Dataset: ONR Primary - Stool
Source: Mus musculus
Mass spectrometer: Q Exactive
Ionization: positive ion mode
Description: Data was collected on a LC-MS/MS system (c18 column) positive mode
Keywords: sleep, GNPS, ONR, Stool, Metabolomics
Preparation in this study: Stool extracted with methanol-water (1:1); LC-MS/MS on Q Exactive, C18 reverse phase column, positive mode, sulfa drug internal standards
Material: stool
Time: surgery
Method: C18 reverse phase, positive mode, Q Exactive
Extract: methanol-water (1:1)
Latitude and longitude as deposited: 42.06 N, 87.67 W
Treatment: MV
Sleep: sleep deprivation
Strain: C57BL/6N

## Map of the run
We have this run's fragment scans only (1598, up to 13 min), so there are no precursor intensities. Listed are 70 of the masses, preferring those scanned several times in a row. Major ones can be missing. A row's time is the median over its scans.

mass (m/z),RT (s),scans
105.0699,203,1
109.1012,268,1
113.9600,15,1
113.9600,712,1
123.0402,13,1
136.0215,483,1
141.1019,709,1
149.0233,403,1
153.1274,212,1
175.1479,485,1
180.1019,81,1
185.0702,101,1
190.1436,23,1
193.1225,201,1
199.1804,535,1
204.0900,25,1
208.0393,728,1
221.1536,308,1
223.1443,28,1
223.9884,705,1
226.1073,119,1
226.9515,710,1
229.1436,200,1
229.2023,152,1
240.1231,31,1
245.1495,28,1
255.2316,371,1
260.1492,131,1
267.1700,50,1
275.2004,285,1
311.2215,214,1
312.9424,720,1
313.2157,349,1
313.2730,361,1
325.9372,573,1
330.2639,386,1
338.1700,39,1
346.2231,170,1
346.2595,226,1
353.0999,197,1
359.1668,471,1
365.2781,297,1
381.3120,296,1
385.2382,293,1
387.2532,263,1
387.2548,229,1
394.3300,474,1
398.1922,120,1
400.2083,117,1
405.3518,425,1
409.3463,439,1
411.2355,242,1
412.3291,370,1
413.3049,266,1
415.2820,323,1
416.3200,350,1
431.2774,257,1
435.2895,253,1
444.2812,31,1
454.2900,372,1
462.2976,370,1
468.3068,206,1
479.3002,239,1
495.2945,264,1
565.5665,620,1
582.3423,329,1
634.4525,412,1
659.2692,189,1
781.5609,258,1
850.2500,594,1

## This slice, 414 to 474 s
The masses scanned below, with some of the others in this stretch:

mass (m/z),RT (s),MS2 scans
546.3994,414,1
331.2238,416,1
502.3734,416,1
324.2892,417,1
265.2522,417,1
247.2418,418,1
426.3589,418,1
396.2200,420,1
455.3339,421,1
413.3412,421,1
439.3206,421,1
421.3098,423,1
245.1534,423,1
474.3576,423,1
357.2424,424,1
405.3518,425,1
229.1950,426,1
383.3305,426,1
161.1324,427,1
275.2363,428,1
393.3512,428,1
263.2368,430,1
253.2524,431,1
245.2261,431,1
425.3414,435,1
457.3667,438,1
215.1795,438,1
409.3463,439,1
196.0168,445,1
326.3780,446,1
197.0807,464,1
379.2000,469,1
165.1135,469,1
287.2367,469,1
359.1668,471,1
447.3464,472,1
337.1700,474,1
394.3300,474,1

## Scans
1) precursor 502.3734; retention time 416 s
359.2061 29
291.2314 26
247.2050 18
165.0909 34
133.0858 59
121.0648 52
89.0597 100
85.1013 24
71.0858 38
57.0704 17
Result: Assigned ions: 359.2061 C18H31O7+, 165.0909 C10H13O2+, 121.0648 C8H9O+, 71.0858 C5H11+. Composition C27H52NO7+; not identified further. Likely class: Benzene and substituted derivatives.

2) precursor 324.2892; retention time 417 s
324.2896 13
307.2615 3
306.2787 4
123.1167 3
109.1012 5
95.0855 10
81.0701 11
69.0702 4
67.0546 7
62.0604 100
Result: Fragments: 81.0701 C6H9+, 62.0604 C2H8NO+. [M+H]+ of NAE 18:2, C20H37NO2.

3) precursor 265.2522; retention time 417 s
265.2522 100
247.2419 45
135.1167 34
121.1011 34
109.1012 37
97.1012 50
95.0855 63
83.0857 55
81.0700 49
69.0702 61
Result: Assigned ions: 247.2419 C18H31+, 97.1012 C7H13+, 95.0855 C7H11+, 83.0857 C6H11+, 81.0700 C6H9+, 69.0702 C5H9+. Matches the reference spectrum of FA 18:1: C18H34O2, ion [M+H-H2O]+. Class: fatty acid.

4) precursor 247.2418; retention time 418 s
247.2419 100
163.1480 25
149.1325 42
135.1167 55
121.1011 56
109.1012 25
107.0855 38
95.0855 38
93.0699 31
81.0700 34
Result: Appears at about the same time as scan 3, and together they fit one molecule, C18H34O2, as [M+H-H2O]+ there and [M+H-2H2O]+ here. So this ion is probably C18H31+.

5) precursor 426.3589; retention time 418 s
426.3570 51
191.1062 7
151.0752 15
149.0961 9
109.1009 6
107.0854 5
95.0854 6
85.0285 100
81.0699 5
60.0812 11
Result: Assigned product ions: 151.0752 C9H11O2+, 85.0285 C4H5O2+. Composition C25H48NO4+; not identified further. Likely class: Fatty Acyls.

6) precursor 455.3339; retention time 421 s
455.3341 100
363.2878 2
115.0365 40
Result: Peaks explained: 363.2878 C21H40NaO3+, 115.0365 C3H8NaO3+. Ion C24H48NaO6+, likely [M+Na]+ of C24H48O6; structure open. Likely class: Fatty Acyls.

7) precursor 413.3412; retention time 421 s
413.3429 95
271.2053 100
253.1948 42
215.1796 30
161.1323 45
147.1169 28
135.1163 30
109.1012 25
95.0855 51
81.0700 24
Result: Fragment formulas: 271.2053 C19H27O+, 253.1948 C19H25+, 161.1323 C12H17+, 95.0855 C7H11+. Composition C28H45O2+; not identified further. Likely class: Steroids and steroid derivatives.

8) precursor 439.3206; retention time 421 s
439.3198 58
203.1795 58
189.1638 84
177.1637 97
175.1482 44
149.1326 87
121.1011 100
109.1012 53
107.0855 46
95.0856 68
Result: Assigned product ions: 203.1795 C15H23+, 189.1638 C14H21+, 177.1637 C13H21+, 149.1326 C11H17+, 121.1011 C9H13+, 95.0856 C7H11+. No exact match. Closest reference: 3-Hydroxy-11-ursen-28,13-olide, CC1CCC23CCC4(C)C5(C)CCC6C(C)(C)C(O)CCC6(C)C5C=CC4(OC2=O)C3C1C ([M+H-H2O]+ 437.3414), shifted by +1.9793 (+O -CH2). (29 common, 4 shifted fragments) Ion formula C29H43O3+. The link is tentative.

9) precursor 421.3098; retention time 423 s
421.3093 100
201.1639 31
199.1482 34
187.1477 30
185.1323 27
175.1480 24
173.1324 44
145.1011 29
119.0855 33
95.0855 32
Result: Assigned ions: 201.1639 C15H21+, 199.1482 C15H19+, 187.1477 C14H19+, 173.1324 C13H17+, 119.0855 C9H11+, 95.0855 C7H11+. Composition C29H41O2+; not identified further.

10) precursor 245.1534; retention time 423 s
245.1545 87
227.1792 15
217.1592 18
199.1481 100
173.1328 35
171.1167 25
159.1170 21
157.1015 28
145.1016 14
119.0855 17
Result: Assigned ions: 199.1481 C15H19+, 173.1328 C13H17+, 171.1167 C13H15+, 157.1015 C12H13+. Composition C16H21O2+; not identified further.

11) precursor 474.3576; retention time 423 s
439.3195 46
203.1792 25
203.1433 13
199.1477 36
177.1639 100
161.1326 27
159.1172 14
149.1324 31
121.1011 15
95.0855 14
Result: Peaks explained: 439.3195 C29H43O3+, 199.1477 C15H19+, 177.1639 C13H21+. Ion C29H48NO4+, likely [M+NH4]+ of C29H44O4; structure open.
Possible structures for C29H44O4 [M+NH4]+ (probability): CC(C)=CCCC1=C2C(CC3(C)C2CC(O)C2C4(C)CCC(O)C(C)C4CCC23C)OC1=O, p=0.18; CC12CCC(C(=O)O)CC1C1=CC(=O)C3C4(C)CCC(O)C(C)(C)C4CCC3(C)C1(C)CC2, p=0.05; not listed, p=0.77

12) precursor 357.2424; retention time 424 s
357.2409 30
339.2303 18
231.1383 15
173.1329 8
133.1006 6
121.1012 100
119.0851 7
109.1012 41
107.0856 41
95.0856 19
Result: Fragments: 231.1383 C15H19O2+, 173.1329 C13H17+, 121.1012 C9H13+, 109.1012 C8H13+, 107.0856 C8H11+, 95.0856 C7H11+. Composition C23H33O3+; not identified further.

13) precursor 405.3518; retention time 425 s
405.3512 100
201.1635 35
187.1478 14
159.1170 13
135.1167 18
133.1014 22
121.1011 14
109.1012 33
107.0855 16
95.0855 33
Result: Fragment formulas: 201.1635 C15H21+, 133.1014 C10H13+, 109.1012 C8H13+, 95.0855 C7H11+. Composition C30H45+; not identified further.

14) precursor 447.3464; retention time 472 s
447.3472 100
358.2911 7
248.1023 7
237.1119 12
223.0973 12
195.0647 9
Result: Composition C28H47O4+; not identified further.
Possible structures for C28H46O4 [M+H]+ (probability): CC(C)CCCC(C)CCCC(C)CCCC(C)CCc1cc(O)c(O)c2c1OC(=O)C2 (in silico), p=0.07; 1-O-butyl 4-O-hexadecyl benzene-1,4-dicarboxylate, CCCCCCCCCCCCCCCCOC(=O)c1ccc(C(=O)OCCCC)cc1, p=0.04; not listed, p=0.89

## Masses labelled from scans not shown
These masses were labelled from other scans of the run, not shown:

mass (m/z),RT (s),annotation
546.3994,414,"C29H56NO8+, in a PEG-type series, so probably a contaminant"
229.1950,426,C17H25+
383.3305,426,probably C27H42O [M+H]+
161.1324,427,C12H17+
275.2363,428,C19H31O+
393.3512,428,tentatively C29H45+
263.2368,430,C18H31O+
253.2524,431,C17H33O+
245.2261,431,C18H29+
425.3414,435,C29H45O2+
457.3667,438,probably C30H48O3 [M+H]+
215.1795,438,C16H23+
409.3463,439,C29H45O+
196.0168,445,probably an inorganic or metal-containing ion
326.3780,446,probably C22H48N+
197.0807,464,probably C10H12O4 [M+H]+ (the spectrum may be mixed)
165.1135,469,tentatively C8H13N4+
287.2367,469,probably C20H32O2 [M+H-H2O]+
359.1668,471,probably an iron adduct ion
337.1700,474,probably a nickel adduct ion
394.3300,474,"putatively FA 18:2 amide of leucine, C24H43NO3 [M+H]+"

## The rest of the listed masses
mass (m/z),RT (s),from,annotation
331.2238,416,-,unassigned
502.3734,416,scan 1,"C27H52NO7+, in a PEG-type series, so probably a contaminant"
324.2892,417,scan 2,"NAE 18:2, C20H37NO2 [M+H]+"
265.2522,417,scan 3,"putatively FA 18:1, C18H34O2 [M+H-H2O]+"
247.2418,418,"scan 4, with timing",probably [M+H-2H2O]+ of the molecule that gives 265.2522 (putatively FA 18:1)
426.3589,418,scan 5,C25H48NO4+
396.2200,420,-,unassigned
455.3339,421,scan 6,probably C24H48O6 [M+Na]+
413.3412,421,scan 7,C28H45O2+
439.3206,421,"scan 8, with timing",probably [M+H-H2O]+ of the molecule that gives 474.3576 (C29H44O4)
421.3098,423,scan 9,C29H41O2+
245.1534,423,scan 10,C16H21O2+
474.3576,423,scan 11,probably C29H44O4 [M+NH4]+
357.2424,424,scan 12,C23H33O3+
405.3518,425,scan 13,C30H45+
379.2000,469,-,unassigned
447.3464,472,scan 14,C28H47O4+

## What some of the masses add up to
- At 417 s, 2 masses probably come from one molecule, putatively FA 18:1 (C18H34O2): 265.2522 [M+H-H2O]+ and 247.2418 [M+H-2H2O]+.
- At 423 s, 2 masses probably come from one molecule, C29H44O4: 474.3576 [M+NH4]+ and 439.3206 [M+H-H2O]+.